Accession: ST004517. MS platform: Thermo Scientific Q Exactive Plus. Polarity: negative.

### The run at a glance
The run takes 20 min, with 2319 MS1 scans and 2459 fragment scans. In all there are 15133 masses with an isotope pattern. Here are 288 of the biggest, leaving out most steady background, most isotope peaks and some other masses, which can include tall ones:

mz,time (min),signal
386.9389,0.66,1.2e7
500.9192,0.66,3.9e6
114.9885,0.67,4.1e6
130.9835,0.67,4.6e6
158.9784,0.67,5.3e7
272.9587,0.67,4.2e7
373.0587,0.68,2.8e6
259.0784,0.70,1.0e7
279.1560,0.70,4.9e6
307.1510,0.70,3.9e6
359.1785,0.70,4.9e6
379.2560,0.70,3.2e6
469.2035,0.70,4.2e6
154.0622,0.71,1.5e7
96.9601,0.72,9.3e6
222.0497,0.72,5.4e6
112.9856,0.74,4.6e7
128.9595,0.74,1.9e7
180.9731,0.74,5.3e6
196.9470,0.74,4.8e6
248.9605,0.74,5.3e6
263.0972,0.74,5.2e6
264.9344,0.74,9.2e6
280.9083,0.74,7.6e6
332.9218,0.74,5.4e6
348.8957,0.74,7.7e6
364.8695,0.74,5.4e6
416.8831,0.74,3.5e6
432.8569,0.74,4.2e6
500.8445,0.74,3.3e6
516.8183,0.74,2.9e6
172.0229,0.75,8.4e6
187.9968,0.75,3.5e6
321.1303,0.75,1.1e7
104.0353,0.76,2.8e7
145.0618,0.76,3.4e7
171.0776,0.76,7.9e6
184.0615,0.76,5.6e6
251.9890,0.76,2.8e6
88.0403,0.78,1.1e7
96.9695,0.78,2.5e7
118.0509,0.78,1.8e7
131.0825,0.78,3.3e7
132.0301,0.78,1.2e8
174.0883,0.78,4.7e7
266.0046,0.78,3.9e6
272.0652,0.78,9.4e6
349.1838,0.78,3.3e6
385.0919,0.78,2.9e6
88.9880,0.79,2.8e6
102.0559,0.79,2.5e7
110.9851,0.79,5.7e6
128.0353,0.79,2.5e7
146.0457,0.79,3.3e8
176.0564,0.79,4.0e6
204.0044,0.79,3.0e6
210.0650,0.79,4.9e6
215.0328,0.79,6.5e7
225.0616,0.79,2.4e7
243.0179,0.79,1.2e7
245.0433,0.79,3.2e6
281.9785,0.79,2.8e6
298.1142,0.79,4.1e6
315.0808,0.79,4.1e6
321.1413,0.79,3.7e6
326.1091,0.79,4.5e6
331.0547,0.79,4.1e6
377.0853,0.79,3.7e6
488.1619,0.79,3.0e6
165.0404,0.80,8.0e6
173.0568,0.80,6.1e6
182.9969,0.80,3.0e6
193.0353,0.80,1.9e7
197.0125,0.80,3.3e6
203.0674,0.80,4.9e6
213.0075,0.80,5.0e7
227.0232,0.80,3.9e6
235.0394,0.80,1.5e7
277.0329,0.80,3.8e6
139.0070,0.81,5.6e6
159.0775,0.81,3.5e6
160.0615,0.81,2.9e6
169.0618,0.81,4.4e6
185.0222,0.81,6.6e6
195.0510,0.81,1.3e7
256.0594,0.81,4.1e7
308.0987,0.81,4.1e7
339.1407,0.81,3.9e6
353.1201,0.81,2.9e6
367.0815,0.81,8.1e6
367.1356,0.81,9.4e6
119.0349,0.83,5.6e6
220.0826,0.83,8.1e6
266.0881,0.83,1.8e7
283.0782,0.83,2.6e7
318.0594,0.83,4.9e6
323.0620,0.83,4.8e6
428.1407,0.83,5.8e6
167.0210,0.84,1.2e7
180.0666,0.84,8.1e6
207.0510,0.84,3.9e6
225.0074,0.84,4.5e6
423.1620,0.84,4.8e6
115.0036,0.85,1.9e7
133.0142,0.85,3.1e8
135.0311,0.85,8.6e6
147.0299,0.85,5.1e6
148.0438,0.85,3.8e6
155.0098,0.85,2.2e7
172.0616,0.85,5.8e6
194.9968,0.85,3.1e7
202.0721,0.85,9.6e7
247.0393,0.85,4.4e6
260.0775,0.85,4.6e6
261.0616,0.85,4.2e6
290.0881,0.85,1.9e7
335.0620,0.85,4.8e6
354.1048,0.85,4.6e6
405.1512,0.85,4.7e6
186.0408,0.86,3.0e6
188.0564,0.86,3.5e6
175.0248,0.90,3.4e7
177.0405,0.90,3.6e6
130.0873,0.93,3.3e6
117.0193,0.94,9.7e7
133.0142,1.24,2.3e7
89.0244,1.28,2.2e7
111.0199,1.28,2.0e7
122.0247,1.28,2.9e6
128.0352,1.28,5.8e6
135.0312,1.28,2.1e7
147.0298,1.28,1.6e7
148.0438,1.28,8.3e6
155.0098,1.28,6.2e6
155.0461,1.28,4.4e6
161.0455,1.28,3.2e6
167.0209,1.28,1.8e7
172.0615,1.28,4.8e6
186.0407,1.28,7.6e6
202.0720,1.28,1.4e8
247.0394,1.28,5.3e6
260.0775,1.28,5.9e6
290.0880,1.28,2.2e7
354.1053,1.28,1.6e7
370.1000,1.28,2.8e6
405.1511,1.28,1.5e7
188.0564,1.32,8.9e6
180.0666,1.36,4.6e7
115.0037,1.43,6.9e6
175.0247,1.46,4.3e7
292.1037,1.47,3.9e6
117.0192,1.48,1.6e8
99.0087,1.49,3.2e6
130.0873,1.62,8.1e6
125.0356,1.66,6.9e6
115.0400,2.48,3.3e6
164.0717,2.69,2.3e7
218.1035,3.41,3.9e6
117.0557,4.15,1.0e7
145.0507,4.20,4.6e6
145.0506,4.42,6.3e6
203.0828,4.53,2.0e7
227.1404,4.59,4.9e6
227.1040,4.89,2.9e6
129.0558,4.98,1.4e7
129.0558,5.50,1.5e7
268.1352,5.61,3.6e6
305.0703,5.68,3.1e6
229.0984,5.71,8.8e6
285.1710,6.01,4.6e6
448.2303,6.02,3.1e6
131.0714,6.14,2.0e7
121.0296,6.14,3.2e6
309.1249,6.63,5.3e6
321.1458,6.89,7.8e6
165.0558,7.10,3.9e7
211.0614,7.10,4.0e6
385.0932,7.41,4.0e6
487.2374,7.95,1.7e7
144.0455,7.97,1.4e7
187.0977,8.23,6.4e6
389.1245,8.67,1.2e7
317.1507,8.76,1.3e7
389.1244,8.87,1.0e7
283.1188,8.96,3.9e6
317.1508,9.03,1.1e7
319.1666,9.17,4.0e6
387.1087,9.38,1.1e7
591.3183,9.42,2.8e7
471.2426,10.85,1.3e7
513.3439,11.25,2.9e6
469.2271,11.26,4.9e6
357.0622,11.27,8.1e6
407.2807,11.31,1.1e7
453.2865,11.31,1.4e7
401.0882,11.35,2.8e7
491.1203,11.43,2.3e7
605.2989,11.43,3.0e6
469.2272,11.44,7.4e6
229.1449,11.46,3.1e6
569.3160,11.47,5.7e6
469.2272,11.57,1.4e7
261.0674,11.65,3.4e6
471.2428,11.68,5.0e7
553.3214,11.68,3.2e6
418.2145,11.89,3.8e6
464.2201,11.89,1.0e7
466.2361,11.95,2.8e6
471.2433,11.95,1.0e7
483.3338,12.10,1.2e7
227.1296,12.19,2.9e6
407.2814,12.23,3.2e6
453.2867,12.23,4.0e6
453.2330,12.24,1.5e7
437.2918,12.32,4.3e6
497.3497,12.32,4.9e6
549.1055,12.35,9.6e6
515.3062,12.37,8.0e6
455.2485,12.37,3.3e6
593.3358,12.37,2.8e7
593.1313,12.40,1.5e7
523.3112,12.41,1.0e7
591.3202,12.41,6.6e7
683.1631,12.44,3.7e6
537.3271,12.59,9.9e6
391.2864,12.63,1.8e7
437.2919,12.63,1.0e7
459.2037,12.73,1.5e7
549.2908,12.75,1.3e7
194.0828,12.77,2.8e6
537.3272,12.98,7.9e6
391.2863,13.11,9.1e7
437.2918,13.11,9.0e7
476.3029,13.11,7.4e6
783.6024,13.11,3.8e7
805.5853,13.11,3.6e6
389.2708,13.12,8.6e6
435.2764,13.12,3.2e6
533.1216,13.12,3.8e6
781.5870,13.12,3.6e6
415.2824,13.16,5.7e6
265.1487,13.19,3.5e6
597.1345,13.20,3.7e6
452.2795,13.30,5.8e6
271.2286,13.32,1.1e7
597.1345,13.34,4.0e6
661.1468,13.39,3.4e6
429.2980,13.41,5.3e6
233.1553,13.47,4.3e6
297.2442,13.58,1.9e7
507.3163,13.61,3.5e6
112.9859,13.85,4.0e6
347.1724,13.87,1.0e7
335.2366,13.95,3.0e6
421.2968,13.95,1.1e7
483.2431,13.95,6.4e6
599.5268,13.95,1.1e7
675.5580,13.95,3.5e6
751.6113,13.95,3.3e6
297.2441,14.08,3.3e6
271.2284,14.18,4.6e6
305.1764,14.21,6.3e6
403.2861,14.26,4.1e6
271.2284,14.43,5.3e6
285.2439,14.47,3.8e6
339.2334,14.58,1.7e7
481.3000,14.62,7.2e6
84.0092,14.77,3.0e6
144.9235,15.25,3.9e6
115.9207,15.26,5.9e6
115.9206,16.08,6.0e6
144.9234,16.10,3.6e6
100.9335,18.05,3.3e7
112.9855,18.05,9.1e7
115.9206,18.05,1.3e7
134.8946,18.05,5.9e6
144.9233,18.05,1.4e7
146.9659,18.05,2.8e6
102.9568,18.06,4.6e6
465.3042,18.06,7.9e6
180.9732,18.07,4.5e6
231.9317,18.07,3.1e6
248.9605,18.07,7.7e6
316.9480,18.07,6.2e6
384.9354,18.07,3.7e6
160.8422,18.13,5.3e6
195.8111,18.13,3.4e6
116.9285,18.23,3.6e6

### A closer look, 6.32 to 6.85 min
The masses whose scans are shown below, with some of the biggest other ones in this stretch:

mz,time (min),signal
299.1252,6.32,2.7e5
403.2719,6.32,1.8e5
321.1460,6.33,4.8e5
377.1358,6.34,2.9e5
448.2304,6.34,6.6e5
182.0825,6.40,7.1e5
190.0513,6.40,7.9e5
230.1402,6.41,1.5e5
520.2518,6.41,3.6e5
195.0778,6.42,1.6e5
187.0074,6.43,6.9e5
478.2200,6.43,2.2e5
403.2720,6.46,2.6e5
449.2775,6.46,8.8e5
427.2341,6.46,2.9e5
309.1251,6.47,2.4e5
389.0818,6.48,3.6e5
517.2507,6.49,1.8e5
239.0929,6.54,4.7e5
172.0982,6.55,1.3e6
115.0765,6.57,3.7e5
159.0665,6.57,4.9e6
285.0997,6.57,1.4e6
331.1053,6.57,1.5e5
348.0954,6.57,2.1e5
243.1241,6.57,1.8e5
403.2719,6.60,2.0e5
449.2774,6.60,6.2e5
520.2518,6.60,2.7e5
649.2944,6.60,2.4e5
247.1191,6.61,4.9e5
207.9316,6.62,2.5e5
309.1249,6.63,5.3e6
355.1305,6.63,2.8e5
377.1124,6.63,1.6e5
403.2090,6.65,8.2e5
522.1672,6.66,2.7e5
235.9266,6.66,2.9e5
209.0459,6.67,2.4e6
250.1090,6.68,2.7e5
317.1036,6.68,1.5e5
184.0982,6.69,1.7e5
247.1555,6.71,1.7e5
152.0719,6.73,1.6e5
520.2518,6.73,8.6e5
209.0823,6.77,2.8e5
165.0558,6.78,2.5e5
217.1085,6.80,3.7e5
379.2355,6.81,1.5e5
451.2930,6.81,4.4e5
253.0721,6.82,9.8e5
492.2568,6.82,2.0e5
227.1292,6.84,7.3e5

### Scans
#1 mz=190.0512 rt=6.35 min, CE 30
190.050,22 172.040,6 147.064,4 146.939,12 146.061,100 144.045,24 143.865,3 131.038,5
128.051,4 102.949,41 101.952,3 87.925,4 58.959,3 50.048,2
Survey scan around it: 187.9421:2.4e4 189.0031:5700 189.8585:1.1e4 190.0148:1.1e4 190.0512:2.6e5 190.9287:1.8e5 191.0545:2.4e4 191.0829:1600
Ion formula C10H8NO3-; adduct and structure open.
Annotated peaks:
  m/z 144.045 C9H6NO- loss of CH2O2
  m/z 146.061 C9H8NO- loss of CO2
  m/z 172.040 C10H6NO2- loss of H2O
  m/z 190.050 precursor

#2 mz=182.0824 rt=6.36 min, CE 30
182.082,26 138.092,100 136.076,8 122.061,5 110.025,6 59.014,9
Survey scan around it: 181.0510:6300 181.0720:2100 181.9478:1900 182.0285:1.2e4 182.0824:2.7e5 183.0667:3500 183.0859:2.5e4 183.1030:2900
Ion formula C9H12NO3-; adduct and structure open.
Annotated peaks:
  m/z 59.014 C2H3O2-
  m/z 110.025 C5H4NO2- loss of C4H8O
  m/z 122.061 C7H8NO- loss of C2H4O2
  m/z 136.076 C8H10NO- loss of CH2O2
  m/z 138.092 C8H12NO- loss of CO2
  m/z 182.082 precursor

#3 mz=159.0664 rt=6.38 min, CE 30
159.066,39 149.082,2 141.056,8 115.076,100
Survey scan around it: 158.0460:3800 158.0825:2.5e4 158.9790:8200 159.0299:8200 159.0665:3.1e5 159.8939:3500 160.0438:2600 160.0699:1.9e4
C7H11O4-; most likely C7H12O4 as [M-H]-. No structure assigned.
Annotated peaks:
  m/z 115.076 C6H11O2- loss of CO2
  m/z 141.056 C7H9O3- loss of H2O
  m/z 159.066 precursor

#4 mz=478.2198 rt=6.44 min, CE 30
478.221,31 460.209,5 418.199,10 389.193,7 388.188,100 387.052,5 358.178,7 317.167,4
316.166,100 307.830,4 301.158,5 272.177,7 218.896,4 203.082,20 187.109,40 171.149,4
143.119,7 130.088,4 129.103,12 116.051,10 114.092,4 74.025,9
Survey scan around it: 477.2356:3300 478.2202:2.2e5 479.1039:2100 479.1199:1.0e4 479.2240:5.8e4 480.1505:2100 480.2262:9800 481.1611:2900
C23H32N3O8-; most likely C23H33N3O8 as [M-H]-. No structure assigned.
Annotated peaks:
  m/z 74.025 C2H4NO2-
  m/z 114.092 C6H12NO-
  m/z 116.051 C8H6N-
  m/z 129.103 C6H13N2O-
  m/z 143.119 C7H15N2O-
  m/z 187.109 C8H15N2O3-
  m/z 203.082 C11H11N2O2-
  m/z 272.177 C16H22N3O-
  m/z 316.166 C17H22N3O3-
  m/z 388.188 C20H26N3O5- loss of C3H6O3
  m/z 460.209 C23H30N3O7- loss of H2O
  m/z 478.221 precursor

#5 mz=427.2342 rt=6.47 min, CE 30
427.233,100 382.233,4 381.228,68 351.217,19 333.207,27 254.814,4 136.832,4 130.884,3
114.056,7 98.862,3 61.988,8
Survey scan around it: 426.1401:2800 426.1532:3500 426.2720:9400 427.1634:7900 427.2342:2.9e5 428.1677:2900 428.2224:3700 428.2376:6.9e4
Ion formula C22H35O8-; adduct and structure open.
Annotated peaks:
  m/z 333.207 C20H29O4- loss of C2H6O4
  m/z 351.217 C20H31O5- loss of C2H4O3
  m/z 381.228 C21H33O6- loss of CH2O2
  m/z 427.233 precursor

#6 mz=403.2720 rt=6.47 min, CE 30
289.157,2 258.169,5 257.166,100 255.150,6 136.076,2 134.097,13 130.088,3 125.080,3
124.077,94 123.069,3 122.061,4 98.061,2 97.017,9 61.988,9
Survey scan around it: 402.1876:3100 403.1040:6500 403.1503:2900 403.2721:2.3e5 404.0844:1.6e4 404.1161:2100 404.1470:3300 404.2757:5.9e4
Tentative formulas, best first: C22H35N4O3- 0.78. The first would be C22H36N4O3 as [M-H]-. Assuming C22H35N4O3-: assigned ions: 257.166 C16H21N2O-, 255.150 C16H19N2O-, 134.097 C9H12N-, 124.077 C7H10NO-.

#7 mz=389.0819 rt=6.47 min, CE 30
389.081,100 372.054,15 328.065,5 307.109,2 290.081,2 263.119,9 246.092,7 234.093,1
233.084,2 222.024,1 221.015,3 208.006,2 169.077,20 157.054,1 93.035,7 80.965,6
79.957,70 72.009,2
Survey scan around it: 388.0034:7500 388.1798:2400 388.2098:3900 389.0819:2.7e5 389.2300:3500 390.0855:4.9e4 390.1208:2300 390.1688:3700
Ion formula probably C18H17N2O6S-.
Annotated peaks:
  m/z 80.965 HO3S-
  m/z 93.035 C6H5O-
  m/z 169.077 C11H9N2-
  m/z 246.092 C17H12NO-
  m/z 263.119 C17H15N2O-
  m/z 328.065 C17H14NO4S- loss of CH3NO2
  m/z 372.054 C18H14NO6S- loss of NH3
  m/z 389.081 precursor
Ranked candidates for C18H18N2O6S [M-H]-:
  benzyl N-[2-(5-sulfooxy-1H-indol-3-yl)ethyl]carbamate, O=C(NCCc1c[nH]c2ccc(OS(=O)(=O)O)cc12)OCc1ccccc1: 0.34
  something else: 0.66

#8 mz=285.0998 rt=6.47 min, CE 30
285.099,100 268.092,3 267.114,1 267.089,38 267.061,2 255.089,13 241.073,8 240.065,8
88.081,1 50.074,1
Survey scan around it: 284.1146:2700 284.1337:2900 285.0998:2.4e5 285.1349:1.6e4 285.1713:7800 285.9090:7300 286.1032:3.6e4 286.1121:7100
Ion formula C14H13N4O3-; adduct and structure open.
Annotated peaks:
  m/z 240.065 C12H8N4O2-•
  m/z 241.073 C12H9N4O2- loss of C2H4O
  m/z 255.089 C13H11N4O2- loss of CH2O
  m/z 267.089 C14H11N4O2- loss of H2O
  m/z 285.099 precursor

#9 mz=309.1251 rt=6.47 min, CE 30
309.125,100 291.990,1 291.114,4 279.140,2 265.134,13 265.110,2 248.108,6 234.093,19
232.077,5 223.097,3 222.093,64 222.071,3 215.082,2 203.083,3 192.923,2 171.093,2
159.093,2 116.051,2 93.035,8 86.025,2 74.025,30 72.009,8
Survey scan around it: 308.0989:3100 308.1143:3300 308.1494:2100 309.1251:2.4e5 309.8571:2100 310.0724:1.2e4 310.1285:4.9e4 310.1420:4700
Ion formula C18H17N2O3-; adduct and structure open.
Annotated peaks:
  m/z 72.009 C2H2NO2-
  m/z 74.025 C2H4NO2-
  m/z 93.035 C6H5O-
  m/z 203.083 C11H11N2O2-
  m/z 222.093 C15H12NO- loss of C3H5NO2
  m/z 232.077 C16H10NO- loss of C2H7NO2
  m/z 234.093 C16H12NO- loss of C2H5NO2
  m/z 248.108 C17H14NO- loss of CH3NO2
  m/z 265.134 C17H17N2O- loss of CO2
  m/z 291.114 C18H15N2O2- loss of H2O
  m/z 309.125 precursor

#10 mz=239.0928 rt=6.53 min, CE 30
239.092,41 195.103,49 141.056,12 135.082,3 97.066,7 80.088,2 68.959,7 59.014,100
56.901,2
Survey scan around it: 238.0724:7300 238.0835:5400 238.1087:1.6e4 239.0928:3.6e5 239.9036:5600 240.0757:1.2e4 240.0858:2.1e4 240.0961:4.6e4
C12H15O5-; most likely C12H16O5 as [M-H]-. No structure assigned.
Annotated peaks:
  m/z 59.014 C2H3O2-
  m/z 97.066 C6H9O-
  m/z 141.056 C7H9O3- loss of C5H6O2
  m/z 195.103 C11H15O3- loss of CO2
  m/z 239.092 precursor
Ranked candidates for C12H16O5 [M-H]-:
  O=C(O)CC=CCC1C(=O)CCC1CC(=O)O (in silico): 0.12
  2-carboxyethyl-5-furanpentanoic acid, O=C(O)CCCCc1ccc(CCC(=O)O)o1: 0.07
  O=C(O)CC1CCC2OC3CC2(CCC3=O)O1: 0.07
  O=C(O)CC1CCC2OC3CC2(CC2OC23)O1: 0.05
  3-methyl-5-carboxypropyl-2-furanpropanoic acid, Cc1cc(CCCC(=O)O)oc1CCC(=O)O: 0.03
  something else: 0.66

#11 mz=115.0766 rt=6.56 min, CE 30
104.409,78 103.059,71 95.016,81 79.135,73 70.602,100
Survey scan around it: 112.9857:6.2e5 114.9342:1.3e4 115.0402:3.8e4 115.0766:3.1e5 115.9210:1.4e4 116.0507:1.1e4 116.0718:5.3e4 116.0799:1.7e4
Elutes with scan 3, whose fragments include this mass, so it may be a piece formed before the scan. From this scan alone: Ion formula probably C6H11O2-. This ion alone may not settle the call. Much of the strong signal is not assigned to this ion.

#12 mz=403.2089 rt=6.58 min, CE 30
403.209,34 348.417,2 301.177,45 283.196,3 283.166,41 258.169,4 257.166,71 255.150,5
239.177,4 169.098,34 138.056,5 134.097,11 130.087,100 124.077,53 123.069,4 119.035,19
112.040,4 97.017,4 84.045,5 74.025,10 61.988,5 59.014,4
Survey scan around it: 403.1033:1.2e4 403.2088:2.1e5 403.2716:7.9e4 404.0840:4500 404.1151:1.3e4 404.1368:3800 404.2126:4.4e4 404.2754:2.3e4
C18H31N2O8-; most likely C18H32N2O8 as [M-H]-. No structure assigned.
Annotated peaks:
  m/z 74.025 C2H4NO2-
  m/z 84.045 C4H6NO-
  m/z 119.035 C4H7O4-
  m/z 124.077 C7H10NO-
  m/z 130.087 C6H12NO2-
  m/z 134.097 C9H12N-
  m/z 138.056 C7H8NO2-
  m/z 169.098 C8H13N2O2-
  m/z 255.150 C16H19N2O-
  m/z 257.166 C16H21N2O-
  m/z 283.166 C14H23N2O4-
  m/z 301.177 C14H25N2O5-
  m/z 403.209 precursor

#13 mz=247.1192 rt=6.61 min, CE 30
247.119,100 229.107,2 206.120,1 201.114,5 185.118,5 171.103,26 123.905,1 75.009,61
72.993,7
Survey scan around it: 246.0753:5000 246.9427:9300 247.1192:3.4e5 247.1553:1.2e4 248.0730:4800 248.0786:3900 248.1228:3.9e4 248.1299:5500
Ion formula C11H19O6-; adduct and structure open.
Annotated peaks:
  m/z 72.993 C2HO3-
  m/z 75.009 C2H3O3-
  m/z 171.103 C9H15O3- loss of C2H4O3
  m/z 185.118 C10H17O3- loss of CH2O3
  m/z 201.114 C10H17O4- loss of CH2O2
  m/z 247.119 precursor

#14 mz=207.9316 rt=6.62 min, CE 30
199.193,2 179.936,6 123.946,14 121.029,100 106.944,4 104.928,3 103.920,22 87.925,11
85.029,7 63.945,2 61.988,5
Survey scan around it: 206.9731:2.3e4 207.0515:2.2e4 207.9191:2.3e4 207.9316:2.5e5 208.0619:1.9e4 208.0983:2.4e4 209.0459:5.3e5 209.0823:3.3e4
Reads as inorganic or metal-containing ion.

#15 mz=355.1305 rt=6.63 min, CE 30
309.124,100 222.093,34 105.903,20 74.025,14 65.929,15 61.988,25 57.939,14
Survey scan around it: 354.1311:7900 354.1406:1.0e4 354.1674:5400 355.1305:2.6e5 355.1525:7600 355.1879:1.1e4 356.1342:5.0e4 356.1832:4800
Ion formula C19H19N2O5-; adduct and structure open.
Annotated peaks:
  m/z 74.025 C2H4NO2-
  m/z 309.124 C18H17N2O3- loss of CH2O2

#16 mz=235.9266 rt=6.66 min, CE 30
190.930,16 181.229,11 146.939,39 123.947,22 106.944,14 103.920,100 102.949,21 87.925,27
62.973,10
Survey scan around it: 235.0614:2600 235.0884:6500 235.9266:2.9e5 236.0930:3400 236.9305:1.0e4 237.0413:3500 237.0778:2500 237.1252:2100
Reads as inorganic or metal-containing ion.

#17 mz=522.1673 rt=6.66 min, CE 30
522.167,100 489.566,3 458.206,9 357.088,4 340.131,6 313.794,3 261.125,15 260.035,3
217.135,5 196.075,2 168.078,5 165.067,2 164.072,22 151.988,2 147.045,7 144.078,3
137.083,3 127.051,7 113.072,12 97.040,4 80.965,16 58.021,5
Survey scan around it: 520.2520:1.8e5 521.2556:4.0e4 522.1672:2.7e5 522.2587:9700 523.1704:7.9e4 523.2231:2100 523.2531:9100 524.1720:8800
Unassigned.

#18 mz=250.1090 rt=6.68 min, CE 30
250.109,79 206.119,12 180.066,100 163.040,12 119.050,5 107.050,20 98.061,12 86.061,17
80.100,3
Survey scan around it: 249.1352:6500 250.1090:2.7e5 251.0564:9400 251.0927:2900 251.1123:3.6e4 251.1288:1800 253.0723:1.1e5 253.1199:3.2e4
Tentatively Tyr-C4:0, CCCC(=O)NC(Cc1ccc(O)cc1)C(=O)O (C13H17NO4, [M-H]-).
Annotated peaks:
  m/z 86.061 C4H8NO-
  m/z 98.061 C5H8NO-
  m/z 107.050 C7H7O-
  m/z 119.050 C8H7O-
  m/z 163.040 C9H7O3- loss of C4H9NO
  m/z 180.066 C9H10NO3- loss of C4H6O
  m/z 206.119 C12H16NO2- loss of CO2
  m/z 250.109 precursor
Ranked candidates for C13H17NO4 [M-H]-:
  Tyr-C4:0, CCCC(=O)NC(Cc1ccc(O)cc1)C(=O)O: 0.69
  CC(C)C(=O)NC(Cc1ccc(O)cc1)C(=O)O: 0.08
  something else: 0.23

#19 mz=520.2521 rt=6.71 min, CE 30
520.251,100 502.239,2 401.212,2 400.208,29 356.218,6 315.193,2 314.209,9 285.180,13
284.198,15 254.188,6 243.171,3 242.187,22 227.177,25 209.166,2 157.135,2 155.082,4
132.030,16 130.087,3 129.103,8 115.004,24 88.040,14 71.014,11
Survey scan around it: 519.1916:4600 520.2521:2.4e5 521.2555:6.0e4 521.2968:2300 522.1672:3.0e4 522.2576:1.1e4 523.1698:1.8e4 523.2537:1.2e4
Tentative formulas, best first: C22H38N3O11- 0.75. The first would be C22H39N3O11 as [M-H]-. Assuming C22H38N3O11-: fragment formulas: 502.239 C22H36N3O10-, 400.208 C18H30N3O7-, 356.218 C17H30N3O5-, 315.193 C15H27N2O5-, 284.198 C14H26N3O3-, 254.188 C13H24N3O2-, 243.171 C12H23N2O3-, 242.187 C12H24N3O2-, 227.177 C12H23N2O2-, 209.166 C12H21N2O-, 157.135 C8H17N2O-, 155.082 C7H11N2O2-, 132.030 C4H6NO4-, 130.087 C6H12NO2-, 129.103 C6H13N2O-, 115.004 C4H3O4-, 88.040 C3H6NO2-, 71.014 C3H3O2-.

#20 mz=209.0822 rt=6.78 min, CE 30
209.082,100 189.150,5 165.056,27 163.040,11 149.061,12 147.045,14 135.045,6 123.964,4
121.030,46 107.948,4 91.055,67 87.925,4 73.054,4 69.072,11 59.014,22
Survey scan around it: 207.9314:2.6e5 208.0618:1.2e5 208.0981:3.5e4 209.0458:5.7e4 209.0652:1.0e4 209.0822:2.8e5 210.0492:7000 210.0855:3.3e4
Ion formula C11H13O4-; adduct and structure open.
Annotated peaks:
  m/z 59.014 C2H3O2-
  m/z 69.072 C5H9-
  m/z 91.055 C7H7-
  m/z 121.030 C7H5O2- loss of C4H8O2
  m/z 135.045 C8H7O2- loss of C3H6O2
  m/z 147.045 C9H7O2- loss of C2H6O2
  m/z 149.061 C9H9O2- loss of C2H4O2
  m/z 163.040 C9H7O3- loss of C2H6O
  m/z 165.056 C9H9O3- loss of C2H4O
  m/z 209.082 precursor

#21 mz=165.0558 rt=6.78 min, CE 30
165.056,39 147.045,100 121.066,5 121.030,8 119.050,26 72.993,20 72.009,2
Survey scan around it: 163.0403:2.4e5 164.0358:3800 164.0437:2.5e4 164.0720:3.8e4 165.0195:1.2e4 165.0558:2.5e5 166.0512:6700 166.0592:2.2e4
Ion formula C9H9O3-; adduct and structure open.
Annotated peaks:
  m/z 72.993 C2HO3- loss of C7H8
  m/z 119.050 C8H7O- loss of CH2O2
  m/z 121.030 C7H5O2- loss of C2H4O
  m/z 121.066 C8H9O- loss of CO2
  m/z 147.045 C9H7O2- loss of H2O
  m/z 165.056 precursor

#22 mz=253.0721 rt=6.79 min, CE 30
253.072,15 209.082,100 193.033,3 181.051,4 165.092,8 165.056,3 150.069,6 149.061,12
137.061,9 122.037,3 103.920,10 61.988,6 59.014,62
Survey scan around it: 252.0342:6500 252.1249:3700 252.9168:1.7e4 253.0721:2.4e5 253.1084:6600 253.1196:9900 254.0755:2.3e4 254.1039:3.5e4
C12H13O6-; most likely C12H14O6 as [M-H]-. No structure assigned.
Annotated peaks:
  m/z 59.014 C2H3O2-
  m/z 137.061 C8H9O2-
  m/z 149.061 C9H9O2-
  m/z 165.092 C10H13O2- loss of C2O4
  m/z 181.051 C9H9O4- loss of C3H4O2
  m/z 209.082 C11H13O4- loss of CO2
  m/z 253.072 precursor

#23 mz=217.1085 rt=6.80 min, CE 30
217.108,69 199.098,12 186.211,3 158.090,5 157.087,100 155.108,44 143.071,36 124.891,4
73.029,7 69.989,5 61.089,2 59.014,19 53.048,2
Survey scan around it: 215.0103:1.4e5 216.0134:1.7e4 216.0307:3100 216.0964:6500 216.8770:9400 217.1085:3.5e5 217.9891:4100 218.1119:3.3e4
Ion formula C10H17O5-; adduct and structure open.
Annotated peaks:
  m/z 59.014 C2H3O2-
  m/z 73.029 C3H5O2-
  m/z 143.071 C7H11O3- loss of C3H6O2
  m/z 155.108 C9H15O2- loss of CH2O3
  m/z 157.087 C8H13O3- loss of C2H4O2
  m/z 199.098 C10H15O4- loss of H2O
  m/z 217.108 precursor

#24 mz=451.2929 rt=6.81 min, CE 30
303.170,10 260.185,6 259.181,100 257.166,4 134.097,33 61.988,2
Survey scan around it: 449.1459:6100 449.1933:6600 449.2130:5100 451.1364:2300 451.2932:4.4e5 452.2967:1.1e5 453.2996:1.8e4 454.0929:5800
Tentative formulas, best first: C23H39N4O5- 0.63. Assuming C23H39N4O5-: assigned ions: 303.170 C17H23N2O3-, 259.181 C16H23N2O-, 134.097 C9H12N-.

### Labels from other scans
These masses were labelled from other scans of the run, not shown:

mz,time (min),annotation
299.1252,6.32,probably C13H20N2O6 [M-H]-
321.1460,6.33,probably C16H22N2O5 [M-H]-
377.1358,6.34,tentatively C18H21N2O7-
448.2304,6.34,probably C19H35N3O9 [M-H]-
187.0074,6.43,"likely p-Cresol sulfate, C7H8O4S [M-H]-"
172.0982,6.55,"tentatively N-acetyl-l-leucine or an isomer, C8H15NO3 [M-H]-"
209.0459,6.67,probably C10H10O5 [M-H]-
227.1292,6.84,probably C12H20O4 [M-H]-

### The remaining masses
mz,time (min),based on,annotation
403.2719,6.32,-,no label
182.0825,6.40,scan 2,C9H12NO3-
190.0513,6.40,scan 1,C10H8NO3-
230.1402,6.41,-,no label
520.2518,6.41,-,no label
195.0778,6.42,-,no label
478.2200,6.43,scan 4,probably C23H33N3O8 [M-H]-
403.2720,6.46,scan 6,no label
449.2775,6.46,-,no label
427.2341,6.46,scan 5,C22H35O8-
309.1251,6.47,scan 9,C18H17N2O3-
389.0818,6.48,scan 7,tentatively C18H17N2O6S-
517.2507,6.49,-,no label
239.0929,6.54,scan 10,probably C12H16O5 [M-H]-
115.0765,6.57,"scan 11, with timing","C6H11O2-, probably an in-source fragment of the molecule that gives 159.0665 (C7H12O4)"
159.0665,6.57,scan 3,probably C7H12O4 [M-H]-
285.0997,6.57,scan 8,"C14H13N4O3-, which with 331.1053 and 348.0954 fits [M-H]- of C14H14N4O3"
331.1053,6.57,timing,probably [M+HCOO]- of the molecule that gives 285.0997 (C14H14N4O3)
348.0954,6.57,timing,probably [M+NO3]- of the molecule that gives 285.0997 (C14H14N4O3)
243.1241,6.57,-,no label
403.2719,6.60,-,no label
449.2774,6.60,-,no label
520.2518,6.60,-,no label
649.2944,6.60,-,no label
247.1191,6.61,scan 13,C11H19O6-
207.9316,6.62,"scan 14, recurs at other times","probably an inorganic or metal-containing ion (perhaps background, or a peak's tail)"
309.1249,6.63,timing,probably [M-H]- of the molecule that gives 355.1305 (C18H18N2O3)
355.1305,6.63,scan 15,"C19H19N2O5-, which with 309.1249 and 377.1124 fits [M+HCOO]- of C18H18N2O3"
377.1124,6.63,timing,probably [M-H+HCOONa]- of the molecule that gives 355.1305 (C18H18N2O3)
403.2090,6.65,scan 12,probably C18H32N2O8 [M-H]-
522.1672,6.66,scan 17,no label
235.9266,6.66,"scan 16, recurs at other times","probably an inorganic or metal-containing ion (perhaps background, or a peak's tail)"
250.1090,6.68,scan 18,"tentatively Tyr-C4:0, C13H17NO4 [M-H]-"
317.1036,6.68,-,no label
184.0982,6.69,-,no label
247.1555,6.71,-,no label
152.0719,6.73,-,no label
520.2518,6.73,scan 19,no label
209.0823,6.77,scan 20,C11H13O4-
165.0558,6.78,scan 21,C9H9O3-
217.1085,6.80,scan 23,C10H17O5-
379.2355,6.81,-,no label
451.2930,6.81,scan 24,no label
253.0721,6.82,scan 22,probably C12H14O6 [M-H]-
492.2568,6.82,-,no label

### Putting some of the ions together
- At 6.57 min, 2 masses probably come from one molecule, C7H12O4: 159.0665 [M-H]- and 115.0765 fragment.
- At 6.57 min, 3 masses probably come from one molecule, C14H14N4O3: 285.0997 [M-H]-, 331.1053 [M+HCOO]- and 348.0954 [M+NO3]-.
- At 6.63 min, 3 masses probably come from one molecule, C18H18N2O3: 355.1305 [M+HCOO]-, 309.1249 [M-H]- and 377.1124 [M-H+HCOONa]-.